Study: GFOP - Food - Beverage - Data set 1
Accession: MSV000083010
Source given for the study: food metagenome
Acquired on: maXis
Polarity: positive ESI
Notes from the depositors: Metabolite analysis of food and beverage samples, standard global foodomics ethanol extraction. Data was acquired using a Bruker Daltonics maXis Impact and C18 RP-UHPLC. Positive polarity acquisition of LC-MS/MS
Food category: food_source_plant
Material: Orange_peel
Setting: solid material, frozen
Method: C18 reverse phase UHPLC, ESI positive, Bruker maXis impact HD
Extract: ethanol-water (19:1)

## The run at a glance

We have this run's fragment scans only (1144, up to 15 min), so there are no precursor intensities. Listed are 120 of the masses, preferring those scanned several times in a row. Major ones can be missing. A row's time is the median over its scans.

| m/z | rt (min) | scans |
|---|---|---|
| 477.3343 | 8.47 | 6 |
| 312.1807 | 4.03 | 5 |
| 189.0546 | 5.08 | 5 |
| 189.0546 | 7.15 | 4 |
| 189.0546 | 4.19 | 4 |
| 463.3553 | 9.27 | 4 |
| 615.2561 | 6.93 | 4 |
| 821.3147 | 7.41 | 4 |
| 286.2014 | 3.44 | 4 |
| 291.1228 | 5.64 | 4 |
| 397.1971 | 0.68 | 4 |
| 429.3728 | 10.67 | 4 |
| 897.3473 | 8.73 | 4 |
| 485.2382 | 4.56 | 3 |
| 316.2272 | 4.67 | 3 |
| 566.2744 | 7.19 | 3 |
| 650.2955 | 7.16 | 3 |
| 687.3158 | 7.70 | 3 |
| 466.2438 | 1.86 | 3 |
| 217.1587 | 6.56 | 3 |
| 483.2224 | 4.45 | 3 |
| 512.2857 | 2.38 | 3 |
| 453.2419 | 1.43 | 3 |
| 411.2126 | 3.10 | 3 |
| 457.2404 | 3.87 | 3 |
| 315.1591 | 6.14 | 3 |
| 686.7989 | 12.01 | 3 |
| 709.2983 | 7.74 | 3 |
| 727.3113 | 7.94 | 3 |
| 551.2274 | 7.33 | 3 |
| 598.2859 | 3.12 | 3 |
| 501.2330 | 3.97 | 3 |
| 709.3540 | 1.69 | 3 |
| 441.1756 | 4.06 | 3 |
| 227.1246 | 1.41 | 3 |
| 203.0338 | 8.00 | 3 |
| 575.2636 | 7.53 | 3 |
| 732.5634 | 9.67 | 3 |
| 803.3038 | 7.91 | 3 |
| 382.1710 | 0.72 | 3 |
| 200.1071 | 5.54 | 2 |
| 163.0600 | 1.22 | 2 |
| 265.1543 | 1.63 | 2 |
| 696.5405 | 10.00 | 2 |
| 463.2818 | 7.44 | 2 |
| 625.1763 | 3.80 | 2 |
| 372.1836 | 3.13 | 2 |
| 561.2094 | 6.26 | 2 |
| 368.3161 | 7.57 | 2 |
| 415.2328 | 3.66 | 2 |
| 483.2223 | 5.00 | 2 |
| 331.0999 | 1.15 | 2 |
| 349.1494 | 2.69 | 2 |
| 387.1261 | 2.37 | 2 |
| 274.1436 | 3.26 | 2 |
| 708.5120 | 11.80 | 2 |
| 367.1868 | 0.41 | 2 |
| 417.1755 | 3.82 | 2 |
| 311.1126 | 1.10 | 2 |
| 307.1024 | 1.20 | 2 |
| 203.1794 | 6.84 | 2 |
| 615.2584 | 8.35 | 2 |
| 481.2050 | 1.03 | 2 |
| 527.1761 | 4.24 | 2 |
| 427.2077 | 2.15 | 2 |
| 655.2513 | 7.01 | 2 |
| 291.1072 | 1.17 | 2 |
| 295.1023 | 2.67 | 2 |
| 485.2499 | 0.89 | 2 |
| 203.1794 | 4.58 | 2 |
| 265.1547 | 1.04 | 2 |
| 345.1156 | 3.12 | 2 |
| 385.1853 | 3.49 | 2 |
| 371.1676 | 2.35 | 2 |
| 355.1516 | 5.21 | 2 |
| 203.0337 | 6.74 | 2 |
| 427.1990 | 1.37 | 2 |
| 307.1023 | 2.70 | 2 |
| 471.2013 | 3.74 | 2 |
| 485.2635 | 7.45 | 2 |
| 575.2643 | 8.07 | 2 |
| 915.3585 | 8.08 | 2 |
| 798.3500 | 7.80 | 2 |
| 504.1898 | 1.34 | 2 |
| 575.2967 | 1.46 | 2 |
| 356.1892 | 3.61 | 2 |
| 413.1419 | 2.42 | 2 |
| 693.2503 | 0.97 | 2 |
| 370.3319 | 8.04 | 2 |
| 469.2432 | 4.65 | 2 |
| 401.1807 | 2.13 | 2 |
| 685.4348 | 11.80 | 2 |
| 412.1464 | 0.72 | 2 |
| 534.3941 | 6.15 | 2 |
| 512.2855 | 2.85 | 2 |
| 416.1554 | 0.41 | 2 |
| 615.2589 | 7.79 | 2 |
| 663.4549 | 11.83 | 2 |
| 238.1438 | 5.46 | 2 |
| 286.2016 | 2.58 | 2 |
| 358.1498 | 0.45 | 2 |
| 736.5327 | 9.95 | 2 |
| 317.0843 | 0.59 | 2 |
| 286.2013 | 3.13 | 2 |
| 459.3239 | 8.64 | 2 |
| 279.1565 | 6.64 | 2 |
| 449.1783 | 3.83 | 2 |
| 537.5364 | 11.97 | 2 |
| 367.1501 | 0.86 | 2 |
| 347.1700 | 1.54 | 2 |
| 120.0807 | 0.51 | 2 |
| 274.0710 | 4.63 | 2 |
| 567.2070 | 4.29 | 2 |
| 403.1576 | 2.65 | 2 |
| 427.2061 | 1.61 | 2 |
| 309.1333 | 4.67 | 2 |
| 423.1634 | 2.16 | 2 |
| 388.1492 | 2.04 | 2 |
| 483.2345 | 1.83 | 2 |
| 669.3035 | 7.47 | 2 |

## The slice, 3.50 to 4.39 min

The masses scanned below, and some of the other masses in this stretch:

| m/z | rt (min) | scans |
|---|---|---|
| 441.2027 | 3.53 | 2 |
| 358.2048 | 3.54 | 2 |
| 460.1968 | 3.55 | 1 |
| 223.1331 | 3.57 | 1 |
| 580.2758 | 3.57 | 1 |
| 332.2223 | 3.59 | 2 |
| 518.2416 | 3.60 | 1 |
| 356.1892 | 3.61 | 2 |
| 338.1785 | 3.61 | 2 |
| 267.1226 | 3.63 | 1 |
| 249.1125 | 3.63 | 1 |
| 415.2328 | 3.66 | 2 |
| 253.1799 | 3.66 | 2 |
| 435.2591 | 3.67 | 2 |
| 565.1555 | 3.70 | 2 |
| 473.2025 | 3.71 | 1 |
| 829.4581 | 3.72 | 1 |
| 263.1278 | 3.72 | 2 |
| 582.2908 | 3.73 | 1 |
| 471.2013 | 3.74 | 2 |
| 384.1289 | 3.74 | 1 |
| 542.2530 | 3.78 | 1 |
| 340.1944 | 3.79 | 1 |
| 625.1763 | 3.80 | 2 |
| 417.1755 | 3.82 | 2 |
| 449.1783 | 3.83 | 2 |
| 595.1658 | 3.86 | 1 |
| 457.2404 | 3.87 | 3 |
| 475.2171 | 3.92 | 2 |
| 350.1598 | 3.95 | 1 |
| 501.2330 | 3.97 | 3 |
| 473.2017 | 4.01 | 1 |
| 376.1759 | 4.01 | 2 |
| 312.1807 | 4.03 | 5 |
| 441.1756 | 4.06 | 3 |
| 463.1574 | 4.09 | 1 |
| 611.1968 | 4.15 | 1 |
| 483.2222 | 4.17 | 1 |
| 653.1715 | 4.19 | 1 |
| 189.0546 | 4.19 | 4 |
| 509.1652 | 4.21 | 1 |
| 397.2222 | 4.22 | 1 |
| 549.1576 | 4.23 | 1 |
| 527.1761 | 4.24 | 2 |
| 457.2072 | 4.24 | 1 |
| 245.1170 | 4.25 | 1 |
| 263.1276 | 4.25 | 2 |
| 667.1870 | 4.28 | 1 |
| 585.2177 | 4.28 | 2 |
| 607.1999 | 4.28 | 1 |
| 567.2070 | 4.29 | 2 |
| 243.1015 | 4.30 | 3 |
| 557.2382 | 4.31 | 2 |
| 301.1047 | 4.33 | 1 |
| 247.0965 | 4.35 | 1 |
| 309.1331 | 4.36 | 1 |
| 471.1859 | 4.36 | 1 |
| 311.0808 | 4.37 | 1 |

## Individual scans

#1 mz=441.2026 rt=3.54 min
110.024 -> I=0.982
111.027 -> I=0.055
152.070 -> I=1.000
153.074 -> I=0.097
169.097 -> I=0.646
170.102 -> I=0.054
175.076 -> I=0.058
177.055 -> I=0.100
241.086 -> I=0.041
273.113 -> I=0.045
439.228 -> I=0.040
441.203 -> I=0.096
C24H29N2O6+; most likely C24H28N2O6 as [M+H]+. No structure assigned.
Annotated peaks:
m/z 441.203 C24H29N2O6+ precursor
m/z 273.113 C16H17O4+
m/z 241.086 C15H13O3+
m/z 177.055 C10H9O3+
m/z 175.076 C11H11O2+
m/z 169.097 C8H13N2O2+
m/z 152.070 C8H10NO2+
m/z 110.024 C5H4NO2+

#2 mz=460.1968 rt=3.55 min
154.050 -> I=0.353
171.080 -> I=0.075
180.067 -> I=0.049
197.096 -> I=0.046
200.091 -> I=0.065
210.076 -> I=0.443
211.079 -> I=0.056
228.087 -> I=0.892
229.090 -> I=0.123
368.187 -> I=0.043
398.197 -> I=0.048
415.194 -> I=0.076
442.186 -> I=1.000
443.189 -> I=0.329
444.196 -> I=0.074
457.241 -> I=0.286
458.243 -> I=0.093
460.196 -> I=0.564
Ion formula probably C24H30NO8+.
Annotated peaks:
m/z 460.196 C24H30NO8+ precursor
m/z 442.186 C24H28NO7+ loss of H2O
m/z 368.187 C22H26NO4+ loss of C2H4O4
m/z 228.087 C10H14NO5+
m/z 210.076 C10H12NO4+
m/z 200.091 C9H14NO4+
m/z 197.096 C14H13O+
m/z 171.080 C12H11O+
m/z 154.050 C7H8NO3+

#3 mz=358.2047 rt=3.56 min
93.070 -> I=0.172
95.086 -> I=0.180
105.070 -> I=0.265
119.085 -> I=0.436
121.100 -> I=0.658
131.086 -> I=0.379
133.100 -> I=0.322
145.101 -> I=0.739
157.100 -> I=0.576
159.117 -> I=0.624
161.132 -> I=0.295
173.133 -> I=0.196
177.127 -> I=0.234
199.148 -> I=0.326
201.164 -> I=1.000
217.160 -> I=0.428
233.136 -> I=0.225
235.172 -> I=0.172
C18H32NO4S+; most likely C18H31NO4S as [M+H]+. No structure assigned.
Annotated peaks:
m/z 235.172 C12H27O2S+
m/z 233.136 C15H21S+
m/z 201.164 C15H21+
m/z 199.148 C15H19+
m/z 177.127 C12H17O+
m/z 173.133 C13H17+
m/z 161.132 C12H17+
m/z 159.117 C12H15+
m/z 157.100 C12H13+
m/z 145.101 C11H13+
m/z 133.100 C10H13+
m/z 131.086 C10H11+
m/z 121.100 C9H13+
m/z 119.085 C9H11+
m/z 105.070 C8H9+
m/z 95.086 C7H11+
m/z 93.070 C7H9+

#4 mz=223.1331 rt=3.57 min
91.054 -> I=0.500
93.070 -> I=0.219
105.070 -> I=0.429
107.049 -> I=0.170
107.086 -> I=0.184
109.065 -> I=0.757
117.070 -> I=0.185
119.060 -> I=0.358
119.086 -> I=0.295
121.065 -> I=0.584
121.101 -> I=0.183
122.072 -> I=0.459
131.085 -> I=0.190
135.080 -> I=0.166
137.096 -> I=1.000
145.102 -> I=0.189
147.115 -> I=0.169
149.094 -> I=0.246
The ion is C13H19O3+.
Annotated peaks:
m/z 137.096 C9H13O+ loss of C4H6O2
m/z 135.080 C9H11O+ loss of C4H8O2
m/z 131.085 C10H11+ loss of C3H8O3
m/z 122.072 C8H10O+•
m/z 121.101 C9H13+
m/z 121.065 C8H9O+
m/z 119.086 C9H11+
m/z 117.070 C9H9+
m/z 109.065 C7H9O+
m/z 107.086 C8H11+
m/z 107.049 C7H7O+
m/z 105.070 C8H9+
m/z 93.070 C7H9+
m/z 91.054 C7H7+

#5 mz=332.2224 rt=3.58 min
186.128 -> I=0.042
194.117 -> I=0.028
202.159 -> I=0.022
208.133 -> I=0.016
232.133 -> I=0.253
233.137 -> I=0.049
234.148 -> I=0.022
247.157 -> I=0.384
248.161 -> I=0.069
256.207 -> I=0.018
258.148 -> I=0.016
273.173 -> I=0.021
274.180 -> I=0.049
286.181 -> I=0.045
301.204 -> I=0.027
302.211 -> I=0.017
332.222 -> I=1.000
The ion is C20H30NO3+.
Annotated peaks:
m/z 332.222 C20H30NO3+ precursor
m/z 302.211 C19H28NO2+ loss of CH2O
m/z 286.181 C18H24NO2+ loss of C2H6O
m/z 274.180 C17H24NO2+ loss of C3H6O
m/z 258.148 C16H20NO2+ loss of C4H10O
m/z 247.157 C15H21NO2+•
m/z 232.133 C14H18NO2+
m/z 208.133 C12H18NO2+
m/z 202.159 C14H20N+
m/z 194.117 C11H16NO2+
m/z 186.128 C13H16N+

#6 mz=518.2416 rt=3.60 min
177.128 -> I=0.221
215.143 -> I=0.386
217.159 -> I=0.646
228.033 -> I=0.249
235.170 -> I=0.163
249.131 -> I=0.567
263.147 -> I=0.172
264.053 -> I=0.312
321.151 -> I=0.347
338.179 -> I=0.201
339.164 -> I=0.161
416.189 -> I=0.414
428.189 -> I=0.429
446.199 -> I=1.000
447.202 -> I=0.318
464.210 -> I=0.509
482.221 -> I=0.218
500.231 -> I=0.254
Candidate ion formulas, none certain: C24H40NO9S+, score 0.65. If C24H40NO9S+: assigned ions: 500.231 C24H38NO8S+, 482.221 C24H36NO7S+, 464.210 C24H34NO6S+, 446.199 C24H32NO5S+, 428.189 C24H30NO4S+, 416.189 C23H30NO4S+, 339.164 C14H27O9+, 338.179 C18H28NO3S+, 321.151 C18H25O3S+, 264.053 C9H14NO6S+, 263.147 C16H23OS+, 249.131 C15H21OS+, 235.170 C15H23O2+, 228.033 C9H10NO4S+, 217.159 C15H21O+, 215.143 C15H19O+, 177.128 C12H17O+. Mass differences fit H2O to 500.231, 2 H2O to 482.221, 3 H2O to 464.210, C6H12O6 to 338.179.

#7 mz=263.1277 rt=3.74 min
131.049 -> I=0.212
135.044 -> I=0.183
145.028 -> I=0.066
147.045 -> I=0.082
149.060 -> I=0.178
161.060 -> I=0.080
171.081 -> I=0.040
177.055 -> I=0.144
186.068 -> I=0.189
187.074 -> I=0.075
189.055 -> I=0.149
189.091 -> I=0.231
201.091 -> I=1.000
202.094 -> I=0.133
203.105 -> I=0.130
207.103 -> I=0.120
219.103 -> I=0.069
C15H19O4+; most likely C15H18O4 as [M+H]+. No structure assigned.
Annotated peaks:
m/z 201.091 C13H13O2+ loss of C2H6O2
m/z 189.091 C12H13O2+ loss of C3H6O2
m/z 189.055 C11H9O3+ loss of C4H10O
m/z 187.074 C12H11O2+ loss of C3H8O2
m/z 186.068 C12H10O2+•
m/z 177.055 C10H9O3+ loss of C5H10O
m/z 161.060 C10H9O2+
m/z 149.060 C9H9O2+
m/z 147.045 C9H7O2+
m/z 145.028 C9H5O2+
m/z 135.044 C8H7O2+
m/z 131.049 C9H7O+

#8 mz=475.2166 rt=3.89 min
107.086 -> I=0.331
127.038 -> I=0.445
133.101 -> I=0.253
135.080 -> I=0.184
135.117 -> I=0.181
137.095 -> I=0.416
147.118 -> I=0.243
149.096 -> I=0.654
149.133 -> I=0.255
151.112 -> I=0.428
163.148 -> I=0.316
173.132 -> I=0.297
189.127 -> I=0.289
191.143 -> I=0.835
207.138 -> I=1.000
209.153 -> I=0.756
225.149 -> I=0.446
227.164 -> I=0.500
C22H35O11+; most likely C22H34O11 as [M+H]+. No structure assigned.
Annotated peaks:
m/z 227.164 C13H23O3+
m/z 225.149 C13H21O3+
m/z 209.153 C13H21O2+
m/z 207.138 C13H19O2+
m/z 191.143 C13H19O+
m/z 189.127 C13H17O+
m/z 173.132 C13H17+
m/z 163.148 C12H19+
m/z 151.112 C10H15O+
m/z 149.133 C11H17+
m/z 149.096 C10H13O+
m/z 147.118 C11H15+
m/z 137.095 C9H13O+
m/z 135.117 C10H15+
m/z 135.080 C9H11O+
m/z 133.101 C10H13+
m/z 127.038 C6H7O3+
m/z 107.086 C8H11+

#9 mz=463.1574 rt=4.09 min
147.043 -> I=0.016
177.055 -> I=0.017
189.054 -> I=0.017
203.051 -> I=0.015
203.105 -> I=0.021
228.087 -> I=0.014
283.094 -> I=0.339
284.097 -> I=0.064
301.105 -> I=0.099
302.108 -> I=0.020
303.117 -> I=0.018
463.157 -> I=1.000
C21H28NaO10+; most likely C21H28O10 as [M+Na]+. No structure assigned.
Annotated peaks:
m/z 463.157 C21H28NaO10+ precursor
m/z 301.105 C15H18NaO5+
m/z 283.094 C15H16NaO4+
m/z 189.054 C11H9O3+
m/z 177.055 C10H9O3+
m/z 147.043 C9H7O2+
Structure candidates for C21H28O10 [M+Na]+, most likely first:
COc1ccc2ccc(=O)oc2c1CC(O)C(C)(C)OC1OC(CO)C(O)C(O)C1O (0.17)
none of these (0.83)

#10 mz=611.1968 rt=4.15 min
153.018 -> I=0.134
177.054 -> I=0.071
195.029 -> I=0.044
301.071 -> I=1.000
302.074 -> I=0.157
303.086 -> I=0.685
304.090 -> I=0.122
C28H34O15, [M+H]+: Hesperidin or an isomer (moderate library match). COc1ccc(C2CC(=O)c3c(O)cc(OC4OC(COC5OC(C)C(O)C(O)C5O)C(O)C(O)C4O)cc3O2)cc1O Ambiguous: Neohesperidin (COc1ccc(C2CC(=O)c3c(O)cc(OC4OC(CO)C(O)C(O)C4OC4OC(C)C(O)C(O)C4O)cc3O2)cc1O) fits too. (Phenylpropanoids and polyketides > Flavonoids).
Annotated peaks:
m/z 303.086 C16H15O6+
m/z 301.071 C16H13O6+
m/z 195.029 C9H7O5+
m/z 177.054 C10H9O3+
m/z 153.018 C7H5O4+

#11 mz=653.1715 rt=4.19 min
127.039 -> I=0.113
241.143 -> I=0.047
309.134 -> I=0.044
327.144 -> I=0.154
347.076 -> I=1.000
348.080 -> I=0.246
The ion is C29H33O17+.
Annotated peaks:
m/z 347.076 C17H15O8+
m/z 327.144 C16H23O7+
m/z 241.143 C13H21O4+
m/z 127.039 C6H7O3+

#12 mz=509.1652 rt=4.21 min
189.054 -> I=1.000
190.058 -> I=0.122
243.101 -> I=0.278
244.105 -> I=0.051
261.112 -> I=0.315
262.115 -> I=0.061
The ion is C24H29O12+.
Annotated peaks:
m/z 261.112 C15H17O4+
m/z 243.101 C15H15O3+
m/z 189.054 C11H9O3+

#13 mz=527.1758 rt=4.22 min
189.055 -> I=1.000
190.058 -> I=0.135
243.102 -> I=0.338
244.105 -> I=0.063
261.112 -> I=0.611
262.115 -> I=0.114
The ion is C24H31O13+.
Annotated peaks:
m/z 261.112 C15H17O4+
m/z 243.102 C15H15O3+
m/z 189.055 C11H9O3+

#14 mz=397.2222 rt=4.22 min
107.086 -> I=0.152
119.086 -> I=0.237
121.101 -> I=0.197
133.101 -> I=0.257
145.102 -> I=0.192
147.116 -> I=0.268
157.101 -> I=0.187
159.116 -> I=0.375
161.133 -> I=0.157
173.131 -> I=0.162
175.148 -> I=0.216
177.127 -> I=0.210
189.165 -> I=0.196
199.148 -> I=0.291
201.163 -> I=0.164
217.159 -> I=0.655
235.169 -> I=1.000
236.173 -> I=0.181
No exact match. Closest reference: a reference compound, CC(=O)CCC1=C(C)C(OC2OC(CO)C(O)C(O)C2O)C(O)CC1(C)C ([M+H-H2O]+ 371.2064), shifted by +26.0157 (+C2H2). That gives C21H33O7+. Treat the relationship as a lead only.
Annotated peaks:
m/z 235.169 C15H23O2+
m/z 217.159 C15H21O+
m/z 199.148 C15H19+
m/z 177.127 C12H17O+
m/z 175.148 C13H19+
m/z 161.133 C12H17+
m/z 159.116 C12H15+
m/z 157.101 C12H13+
m/z 147.116 C11H15+
m/z 145.102 C11H13+
m/z 133.101 C10H13+
m/z 121.101 C9H13+
m/z 119.086 C9H11+
m/z 107.086 C8H11+

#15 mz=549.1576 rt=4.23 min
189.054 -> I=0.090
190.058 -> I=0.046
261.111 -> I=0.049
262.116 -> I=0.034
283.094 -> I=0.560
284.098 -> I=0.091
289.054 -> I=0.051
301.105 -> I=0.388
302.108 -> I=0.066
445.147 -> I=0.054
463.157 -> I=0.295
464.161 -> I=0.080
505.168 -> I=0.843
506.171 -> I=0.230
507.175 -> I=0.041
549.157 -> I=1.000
C24H30NaO13+; most likely C24H30O13 as [M+Na]+. No structure assigned.
Annotated peaks:
m/z 549.157 C24H30NaO13+ precursor
m/z 505.168 C23H30NaO11+ loss of CO2
m/z 463.157 C21H28NaO10+ loss of C3H2O3
m/z 445.147 C21H26NaO9+
m/z 301.105 C15H18NaO5+
m/z 289.054 C9H14NaO9+
m/z 283.094 C15H16NaO4+
m/z 261.111 C15H17O4+
m/z 189.054 C11H9O3+

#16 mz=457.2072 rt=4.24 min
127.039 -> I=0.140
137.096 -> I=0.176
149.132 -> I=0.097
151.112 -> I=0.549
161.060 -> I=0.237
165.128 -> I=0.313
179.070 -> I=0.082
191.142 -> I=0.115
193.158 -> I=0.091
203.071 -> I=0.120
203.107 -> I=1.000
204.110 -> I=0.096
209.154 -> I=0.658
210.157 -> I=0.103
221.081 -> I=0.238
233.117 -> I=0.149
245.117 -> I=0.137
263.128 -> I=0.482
Ion formula probably C22H33O10+.
Annotated peaks:
m/z 263.128 C15H19O4+
m/z 245.117 C15H17O3+
m/z 233.117 C14H17O3+
m/z 221.081 C12H13O4+
m/z 209.154 C13H21O2+
m/z 203.107 C13H15O2+
m/z 193.158 C13H21O+
m/z 191.142 C13H19O+
m/z 179.070 C10H11O3+
m/z 165.128 C11H17O+
m/z 161.060 C10H9O2+
m/z 151.112 C10H15O+
m/z 149.132 C11H17+
m/z 137.096 C9H13O+
m/z 127.039 C6H7O3+

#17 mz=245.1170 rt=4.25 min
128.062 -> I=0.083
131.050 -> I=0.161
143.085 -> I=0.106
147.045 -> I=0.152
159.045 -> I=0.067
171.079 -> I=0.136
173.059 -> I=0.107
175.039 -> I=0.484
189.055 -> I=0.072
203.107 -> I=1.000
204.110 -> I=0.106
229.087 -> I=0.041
C15H17O3+; most likely C15H16O3 as [M+H]+. No structure assigned.
Annotated peaks:
m/z 203.107 C13H15O2+ loss of C2H2O
m/z 189.055 C11H9O3+ loss of C4H8
m/z 175.039 C10H7O3+ loss of C5H10
m/z 173.059 C11H9O2+ loss of C4H8O
m/z 159.045 C10H7O2+ loss of C5H10O
m/z 147.045 C9H7O2+ loss of C6H10O
m/z 143.085 C11H11+
m/z 131.050 C9H7O+
Structure candidates, most likely first:
Osthole, COc1ccc2ccc(=O)oc2c1CC=C(C)C as [M+H]+ (0.18)
8-tert-butyl-3,4-dihydrofuro[2,3-h]chromen-2-one, CC(C)(C)c1cc2c3c(ccc2o1)CCC(=O)O3 as [M+H]+ (0.04)
3-(5-methoxy-2,2-dimethylchromen-8-yl)propanoic acid, COc1ccc(CCC(=O)O)c2c1C=CC(C)(C)O2 as [M+H-H2O]+ (0.04)
Cc1cc2c3c(coc3c1O)C(=O)CC2C(C)C as [M+H]+ (0.03)
3-(5-methoxy-2,2-dimethylchromen-6-yl)propanoic acid, COc1c(CCC(=O)O)ccc2c1C=CC(C)(C)O2 as [M+H-H2O]+ (0.03)
none of these (0.68)

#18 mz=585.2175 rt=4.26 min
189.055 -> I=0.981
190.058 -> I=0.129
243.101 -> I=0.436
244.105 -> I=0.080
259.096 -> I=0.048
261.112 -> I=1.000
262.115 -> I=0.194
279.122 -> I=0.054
The ion is C27H37O14+.
Annotated peaks:
m/z 279.122 C15H19O5+
m/z 261.112 C15H17O4+
m/z 259.096 C15H15O4+
m/z 243.101 C15H15O3+
m/z 189.055 C11H9O3+

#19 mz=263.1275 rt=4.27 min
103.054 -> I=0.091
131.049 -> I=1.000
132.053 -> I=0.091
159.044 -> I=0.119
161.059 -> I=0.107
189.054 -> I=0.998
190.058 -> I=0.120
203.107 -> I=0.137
C15H19O4+; most likely C15H18O4 as [M+H]+. No structure assigned.
Annotated peaks:
m/z 203.107 C13H15O2+ loss of C2H4O2
m/z 189.054 C11H9O3+ loss of C4H10O
m/z 161.059 C10H9O2+
m/z 159.044 C10H7O2+
m/z 131.049 C9H7O+
m/z 103.054 C8H7+
Structure candidates for C15H18O4 [M+H]+, most likely first:
Osthol, COc1ccc2ccc(=O)oc2c1CCC(C)(C)O (0.10)
COc1ccc2ccc(=O)oc2c1CC(O)C(C)C (in silico) (0.07)
none of these (0.83)

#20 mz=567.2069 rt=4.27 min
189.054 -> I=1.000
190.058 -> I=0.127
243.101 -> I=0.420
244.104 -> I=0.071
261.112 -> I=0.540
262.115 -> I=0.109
The ion is C27H35O13+.
Annotated peaks:
m/z 261.112 C15H17O4+
m/z 243.101 C15H15O3+
m/z 189.054 C11H9O3+

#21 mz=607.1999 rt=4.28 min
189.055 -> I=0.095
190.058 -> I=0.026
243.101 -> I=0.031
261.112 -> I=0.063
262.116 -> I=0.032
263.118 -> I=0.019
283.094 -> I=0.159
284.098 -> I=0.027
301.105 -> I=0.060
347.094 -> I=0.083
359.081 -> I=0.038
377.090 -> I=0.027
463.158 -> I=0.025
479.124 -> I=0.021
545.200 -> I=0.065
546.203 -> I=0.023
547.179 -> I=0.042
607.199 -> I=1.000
C27H36NaO14+; most likely C27H36O14 as [M+Na]+. No structure assigned.
Annotated peaks:
m/z 607.199 C27H36NaO14+ precursor
m/z 547.179 C25H32NaO12+ loss of C2H4O2
m/z 545.200 C26H34NaO11+ loss of CH2O3
m/z 463.158 C21H28NaO10+
m/z 359.081 C11H19O13+
m/z 347.094 C12H20NaO10+
m/z 301.105 C15H18NaO5+
m/z 283.094 C15H16NaO4+
m/z 261.112 C15H17O4+
m/z 243.101 C15H15O3+
m/z 189.055 C11H9O3+
Structure candidates for C27H36O14 [M+Na]+, most likely first:
COc1cc2oc(=O)ccc2cc1CC(O)C(C)(C)OC1OC(COC(=O)CC(C)(O)CC(=O)O)C(O)C(O)C1O (in silico) (0.17)
none of these (0.83)

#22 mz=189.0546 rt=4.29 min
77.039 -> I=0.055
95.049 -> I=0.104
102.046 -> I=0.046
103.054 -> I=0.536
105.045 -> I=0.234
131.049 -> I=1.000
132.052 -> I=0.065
The ion is C11H9O3+.
Annotated peaks:
m/z 131.049 C9H7O+ loss of C2H2O2
m/z 103.054 C8H7+ loss of C3H2O3
m/z 77.039 C6H5+
Structure candidates for C11H10O4 [M+H-H2O]+, most likely first:
8-(hydroxymethyl)-7-methoxy-2H-chromen-2-one, COc1ccc2ccc(=O)oc2c1CO (0.11)
none of these (0.89)

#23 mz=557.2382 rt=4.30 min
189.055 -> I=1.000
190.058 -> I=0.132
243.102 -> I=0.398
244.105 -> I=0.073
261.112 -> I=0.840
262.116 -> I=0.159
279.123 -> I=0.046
The ion is C30H37O10+. Class: Coumarins and derivatives.
Annotated peaks:
m/z 279.123 C15H19O5+
m/z 261.112 C15H17O4+
m/z 243.102 C15H15O3+
m/z 189.055 C11H9O3+

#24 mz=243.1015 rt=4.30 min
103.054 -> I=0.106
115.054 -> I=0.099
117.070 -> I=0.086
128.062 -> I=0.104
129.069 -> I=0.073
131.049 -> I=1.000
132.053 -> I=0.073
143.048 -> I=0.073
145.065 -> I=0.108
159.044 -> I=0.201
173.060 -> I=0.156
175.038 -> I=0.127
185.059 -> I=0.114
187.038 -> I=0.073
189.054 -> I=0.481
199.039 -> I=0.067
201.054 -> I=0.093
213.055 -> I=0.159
The ion is C15H15O3+. Class: Coumarins and derivatives.
Annotated peaks:
m/z 213.055 C13H9O3+ loss of C2H6
m/z 201.054 C12H9O3+ loss of C3H6
m/z 199.039 C12H7O3+ loss of C3H8
m/z 189.054 C11H9O3+ loss of C4H6
m/z 187.038 C11H7O3+ loss of C4H8
m/z 185.059 C12H9O2+ loss of C3H6O
m/z 175.038 C10H7O3+ loss of C5H8
m/z 173.060 C11H9O2+ loss of C4H6O
m/z 159.044 C10H7O2+ loss of C5H8O
m/z 145.065 C10H9O+ loss of C5H6O2
m/z 143.048 C10H7O+
m/z 131.049 C9H7O+
m/z 129.069 C10H9+
m/z 128.062 C10H8+•
m/z 117.070 C9H9+
m/z 115.054 C9H7+
m/z 103.054 C8H7+

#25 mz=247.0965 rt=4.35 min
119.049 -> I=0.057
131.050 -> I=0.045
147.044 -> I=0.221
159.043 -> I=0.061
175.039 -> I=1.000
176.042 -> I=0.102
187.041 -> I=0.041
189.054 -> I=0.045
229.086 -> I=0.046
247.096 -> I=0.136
The ion is C14H15O4+. Class: Coumarins and derivatives.
Annotated peaks:
m/z 247.096 C14H15O4+ precursor
m/z 229.086 C14H13O3+ loss of H2O
m/z 189.054 C11H9O3+ loss of C3H6O
m/z 175.039 C10H7O3+ loss of C4H8O
m/z 159.043 C10H7O2+ loss of C4H8O2
m/z 147.044 C9H7O2+
m/z 119.049 C8H7O+

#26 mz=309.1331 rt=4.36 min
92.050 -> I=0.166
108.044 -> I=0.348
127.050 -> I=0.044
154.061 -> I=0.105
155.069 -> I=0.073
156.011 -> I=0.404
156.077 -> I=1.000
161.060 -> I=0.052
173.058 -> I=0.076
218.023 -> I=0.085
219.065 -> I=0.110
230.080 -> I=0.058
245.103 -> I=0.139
By mass alone: 156.077 C6H10N3O2+, 154.061 C6H8N3O2+, 108.044 C6H6NO+, 92.050 C6H6N+.

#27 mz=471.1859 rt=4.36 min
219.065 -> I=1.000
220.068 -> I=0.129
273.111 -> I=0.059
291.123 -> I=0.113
C22H31O11+; most likely C22H30O11 as [M+H]+. No structure assigned.
Annotated peaks:
m/z 291.123 C16H19O5+
m/z 273.111 C16H17O4+
m/z 219.065 C12H11O4+
Structure candidates for C22H30O11 [M+H]+, most likely first:
COc1cc2oc(=O)ccc2c(OC)c1CC(O)C(C)(C)OC1OC(CO)C(O)C(O)C1O (0.16)
COc1cc(OC)c2ccc(=O)oc2c1CC(O)C(C)(C)OC1OC(CO)C(O)C(O)C1O (in silico) (0.07)
none of these (0.77)

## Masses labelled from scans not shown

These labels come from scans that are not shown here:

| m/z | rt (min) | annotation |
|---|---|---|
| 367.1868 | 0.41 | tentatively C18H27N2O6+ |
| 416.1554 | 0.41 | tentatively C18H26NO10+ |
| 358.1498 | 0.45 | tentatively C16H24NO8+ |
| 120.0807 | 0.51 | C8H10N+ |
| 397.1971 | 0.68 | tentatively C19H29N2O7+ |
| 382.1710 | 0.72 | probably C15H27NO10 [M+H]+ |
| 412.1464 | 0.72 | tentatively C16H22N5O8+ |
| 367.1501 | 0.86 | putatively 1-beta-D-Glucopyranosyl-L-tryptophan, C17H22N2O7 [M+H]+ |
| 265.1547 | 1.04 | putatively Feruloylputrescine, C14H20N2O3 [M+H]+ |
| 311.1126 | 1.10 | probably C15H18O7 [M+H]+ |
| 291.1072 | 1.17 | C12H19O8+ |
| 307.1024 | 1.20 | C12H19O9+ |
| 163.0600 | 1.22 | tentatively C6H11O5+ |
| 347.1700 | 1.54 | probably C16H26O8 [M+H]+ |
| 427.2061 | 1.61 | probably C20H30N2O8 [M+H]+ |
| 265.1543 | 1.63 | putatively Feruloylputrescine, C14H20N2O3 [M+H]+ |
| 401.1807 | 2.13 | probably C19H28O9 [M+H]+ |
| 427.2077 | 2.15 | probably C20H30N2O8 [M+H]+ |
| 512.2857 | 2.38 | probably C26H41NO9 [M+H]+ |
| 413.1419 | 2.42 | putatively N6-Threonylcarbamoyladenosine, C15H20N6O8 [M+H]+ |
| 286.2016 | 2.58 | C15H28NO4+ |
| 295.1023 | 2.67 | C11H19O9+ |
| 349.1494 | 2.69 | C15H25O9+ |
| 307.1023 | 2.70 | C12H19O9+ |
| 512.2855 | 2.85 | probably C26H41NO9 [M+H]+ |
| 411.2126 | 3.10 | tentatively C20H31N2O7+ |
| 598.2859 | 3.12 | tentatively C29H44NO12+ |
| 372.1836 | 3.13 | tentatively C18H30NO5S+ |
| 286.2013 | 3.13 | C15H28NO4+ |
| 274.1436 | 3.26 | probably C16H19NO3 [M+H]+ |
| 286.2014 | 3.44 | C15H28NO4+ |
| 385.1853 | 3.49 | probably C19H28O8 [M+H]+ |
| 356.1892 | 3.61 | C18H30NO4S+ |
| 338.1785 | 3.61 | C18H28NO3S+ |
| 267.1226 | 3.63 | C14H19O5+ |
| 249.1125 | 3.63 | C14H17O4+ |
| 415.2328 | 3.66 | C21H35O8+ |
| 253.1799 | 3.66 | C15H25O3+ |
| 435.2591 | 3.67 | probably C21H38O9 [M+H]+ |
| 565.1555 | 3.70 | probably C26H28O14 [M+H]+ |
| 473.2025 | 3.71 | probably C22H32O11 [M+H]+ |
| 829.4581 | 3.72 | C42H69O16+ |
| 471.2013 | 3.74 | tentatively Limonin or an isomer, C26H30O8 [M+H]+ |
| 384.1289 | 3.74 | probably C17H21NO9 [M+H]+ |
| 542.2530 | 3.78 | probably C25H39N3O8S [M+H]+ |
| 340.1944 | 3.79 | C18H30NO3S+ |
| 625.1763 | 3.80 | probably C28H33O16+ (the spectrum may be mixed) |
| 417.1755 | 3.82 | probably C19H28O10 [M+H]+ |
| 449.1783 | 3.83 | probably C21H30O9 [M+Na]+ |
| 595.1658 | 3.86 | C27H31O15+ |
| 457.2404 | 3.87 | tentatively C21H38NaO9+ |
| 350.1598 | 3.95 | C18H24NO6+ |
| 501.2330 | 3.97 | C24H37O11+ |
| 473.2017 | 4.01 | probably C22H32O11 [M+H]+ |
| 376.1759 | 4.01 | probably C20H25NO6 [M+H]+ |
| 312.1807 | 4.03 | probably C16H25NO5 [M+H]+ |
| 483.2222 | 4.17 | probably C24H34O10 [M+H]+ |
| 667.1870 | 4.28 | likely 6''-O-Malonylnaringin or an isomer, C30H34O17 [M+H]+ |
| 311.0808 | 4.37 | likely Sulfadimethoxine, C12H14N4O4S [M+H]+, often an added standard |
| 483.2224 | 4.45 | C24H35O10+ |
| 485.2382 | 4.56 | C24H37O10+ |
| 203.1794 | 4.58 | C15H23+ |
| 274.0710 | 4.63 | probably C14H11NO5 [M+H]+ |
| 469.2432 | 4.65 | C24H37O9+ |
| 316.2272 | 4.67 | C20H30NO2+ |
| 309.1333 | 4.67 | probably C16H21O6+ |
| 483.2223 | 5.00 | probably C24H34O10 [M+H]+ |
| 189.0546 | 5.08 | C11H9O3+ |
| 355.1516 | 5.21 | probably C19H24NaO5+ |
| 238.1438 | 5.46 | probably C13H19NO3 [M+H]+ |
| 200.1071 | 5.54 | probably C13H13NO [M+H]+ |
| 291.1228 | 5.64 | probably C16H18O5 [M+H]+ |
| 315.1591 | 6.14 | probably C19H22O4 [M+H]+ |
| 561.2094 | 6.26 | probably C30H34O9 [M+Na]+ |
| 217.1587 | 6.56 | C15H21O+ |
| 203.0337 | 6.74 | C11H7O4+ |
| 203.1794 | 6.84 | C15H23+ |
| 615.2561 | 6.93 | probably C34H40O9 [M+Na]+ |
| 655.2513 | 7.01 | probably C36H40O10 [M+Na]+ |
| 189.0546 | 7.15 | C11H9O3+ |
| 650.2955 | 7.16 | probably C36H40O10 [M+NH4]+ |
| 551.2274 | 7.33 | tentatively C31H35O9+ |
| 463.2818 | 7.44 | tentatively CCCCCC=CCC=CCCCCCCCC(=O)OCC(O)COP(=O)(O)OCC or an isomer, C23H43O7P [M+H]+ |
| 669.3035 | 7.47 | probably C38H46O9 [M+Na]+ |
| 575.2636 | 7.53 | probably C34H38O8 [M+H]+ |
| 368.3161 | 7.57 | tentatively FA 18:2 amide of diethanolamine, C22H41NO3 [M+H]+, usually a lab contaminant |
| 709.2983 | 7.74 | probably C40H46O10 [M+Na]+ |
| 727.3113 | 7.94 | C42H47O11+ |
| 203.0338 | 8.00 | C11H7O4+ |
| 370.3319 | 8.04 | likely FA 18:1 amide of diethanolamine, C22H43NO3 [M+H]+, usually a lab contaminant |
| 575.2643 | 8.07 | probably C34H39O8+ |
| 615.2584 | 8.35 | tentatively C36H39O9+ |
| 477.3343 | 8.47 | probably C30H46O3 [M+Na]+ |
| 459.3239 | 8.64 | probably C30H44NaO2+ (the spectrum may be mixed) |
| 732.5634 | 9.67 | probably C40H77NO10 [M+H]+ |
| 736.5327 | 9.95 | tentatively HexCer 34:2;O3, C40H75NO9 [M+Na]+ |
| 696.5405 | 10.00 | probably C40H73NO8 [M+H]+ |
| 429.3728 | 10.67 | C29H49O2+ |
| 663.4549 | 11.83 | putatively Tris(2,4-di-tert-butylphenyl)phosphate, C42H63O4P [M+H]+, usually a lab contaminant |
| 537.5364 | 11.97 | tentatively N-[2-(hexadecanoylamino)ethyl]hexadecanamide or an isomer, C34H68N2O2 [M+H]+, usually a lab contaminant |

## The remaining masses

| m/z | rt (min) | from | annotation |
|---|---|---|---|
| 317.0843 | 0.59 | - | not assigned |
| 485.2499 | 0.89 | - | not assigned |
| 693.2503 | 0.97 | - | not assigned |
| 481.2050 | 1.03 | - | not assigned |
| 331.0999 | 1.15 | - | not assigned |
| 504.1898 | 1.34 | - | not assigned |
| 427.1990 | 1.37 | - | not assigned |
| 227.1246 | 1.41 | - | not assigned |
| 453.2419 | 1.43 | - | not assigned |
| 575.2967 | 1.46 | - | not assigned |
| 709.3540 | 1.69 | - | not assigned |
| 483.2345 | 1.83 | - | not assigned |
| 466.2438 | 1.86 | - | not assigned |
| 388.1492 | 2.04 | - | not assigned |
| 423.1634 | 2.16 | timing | probably [M+Na]+ of the molecule that gives 401.1807 (C19H28O9) |
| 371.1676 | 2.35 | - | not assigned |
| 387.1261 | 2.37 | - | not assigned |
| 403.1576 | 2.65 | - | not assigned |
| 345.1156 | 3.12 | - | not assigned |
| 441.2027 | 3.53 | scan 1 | probably C24H28N2O6 [M+H]+ |
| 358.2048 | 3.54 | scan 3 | probably C18H31NO4S [M+H]+ |
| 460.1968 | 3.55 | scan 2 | tentatively C24H30NO8+ |
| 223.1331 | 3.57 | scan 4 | C13H19O3+ |
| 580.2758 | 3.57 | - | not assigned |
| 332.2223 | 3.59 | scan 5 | C20H30NO3+ |
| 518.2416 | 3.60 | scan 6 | not assigned |
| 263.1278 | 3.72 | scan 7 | probably C15H18O4 [M+H]+ |
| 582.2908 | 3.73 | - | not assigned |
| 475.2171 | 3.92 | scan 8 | probably C22H34O11 [M+H]+ |
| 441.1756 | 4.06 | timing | probably [M+H]+ of the molecule that gives 463.1574 (C21H28O10) |
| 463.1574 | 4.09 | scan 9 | probably C21H28O10 [M+Na]+ |
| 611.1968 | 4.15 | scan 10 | tentatively Hesperidin or an isomer, C28H34O15 [M+H]+ |
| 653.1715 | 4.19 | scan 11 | C29H33O17+ |
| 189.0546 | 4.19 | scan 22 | C11H9O3+ |
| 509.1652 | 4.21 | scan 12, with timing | probably [M+H-H2O]+ of the molecule that gives 549.1576 (C24H30O13) |
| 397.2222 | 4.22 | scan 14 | C21H33O7+ |
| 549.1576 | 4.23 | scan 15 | probably C24H30O13 [M+Na]+ |
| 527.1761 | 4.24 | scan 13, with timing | probably [M+H]+ of the molecule that gives 549.1576 (C24H30O13) |
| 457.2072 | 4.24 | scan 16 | tentatively C22H33O10+ |
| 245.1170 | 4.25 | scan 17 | probably C15H16O3 [M+H]+ |
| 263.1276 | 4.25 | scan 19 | probably C15H18O4 [M+H]+ |
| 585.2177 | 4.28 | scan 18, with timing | probably [M+H]+ of the molecule that gives 607.1999 (C27H36O14) |
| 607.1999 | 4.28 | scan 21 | probably C27H36O14 [M+Na]+ |
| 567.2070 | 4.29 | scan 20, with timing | probably [M+H-H2O]+ of the molecule that gives 607.1999 (C27H36O14) |
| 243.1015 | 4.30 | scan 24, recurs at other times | C15H15O3+ (perhaps background, or a peak's tail) |
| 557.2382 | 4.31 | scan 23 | C30H37O10+ |
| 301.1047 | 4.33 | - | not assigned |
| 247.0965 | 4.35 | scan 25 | C14H15O4+ |
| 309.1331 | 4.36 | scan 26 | not assigned |
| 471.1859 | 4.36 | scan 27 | probably C22H30O11 [M+H]+ |
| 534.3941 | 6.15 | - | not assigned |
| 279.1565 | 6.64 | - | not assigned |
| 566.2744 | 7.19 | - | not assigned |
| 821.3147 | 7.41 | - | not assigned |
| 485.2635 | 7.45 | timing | probably [M+Na]+ of the molecule that gives 463.2818 (tentatively CCCCCC=CCC=CCCCCCCCC(=O)OCC(O)COP(=O)(O)OCC or an isomer) |
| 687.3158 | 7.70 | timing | probably [M+H]+ of the molecule that gives 709.2983 (C40H46O10) |
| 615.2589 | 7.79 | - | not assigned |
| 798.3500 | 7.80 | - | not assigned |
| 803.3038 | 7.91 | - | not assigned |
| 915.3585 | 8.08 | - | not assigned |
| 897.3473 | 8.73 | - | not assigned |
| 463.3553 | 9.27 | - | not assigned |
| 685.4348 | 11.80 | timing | probably [M+Na]+ of the molecule that gives 663.4549 (putatively Tris(2,4-di-tert-butylphenyl)phosphate), usually a lab contaminant |
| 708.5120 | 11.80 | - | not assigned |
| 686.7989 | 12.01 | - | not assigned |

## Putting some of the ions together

- At 2.13 min, 2 masses probably come from one molecule, C19H28O9: 401.1807 [M+H]+ and 423.1634 [M+Na]+.
- At 4.09 min, 2 masses probably come from one molecule, C21H28O10: 463.1574 [M+Na]+ and 441.1756 [M+H]+.
- At 4.23 min, 3 masses probably come from one molecule, C24H30O13: 549.1576 [M+Na]+, 527.1761 [M+H]+ and 509.1652 [M+H-H2O]+.
- At 4.28 min, 3 masses probably come from one molecule, C27H36O14: 607.1999 [M+Na]+, 585.2177 [M+H]+ and 567.2070 [M+H-H2O]+.
- At 7.44 min, 2 masses probably come from one molecule, tentatively CCCCCC=CCC=CCCCCCCCC(=O)OCC(O)COP(=O)(O)OCC or an isomer (C23H43O7P): 463.2818 [M+H]+ and 485.2635 [M+Na]+.
- At 7.74 min, 2 masses probably come from one molecule, C40H46O10: 709.2983 [M+Na]+ and 687.3158 [M+H]+.
- At 11.83 min, 2 masses probably come from one molecule, putatively Tris(2,4-di-tert-butylphenyl)phosphate (C42H63O4P), usually a lab contaminant: 663.4549 [M+H]+ and 685.4348 [M+Na]+.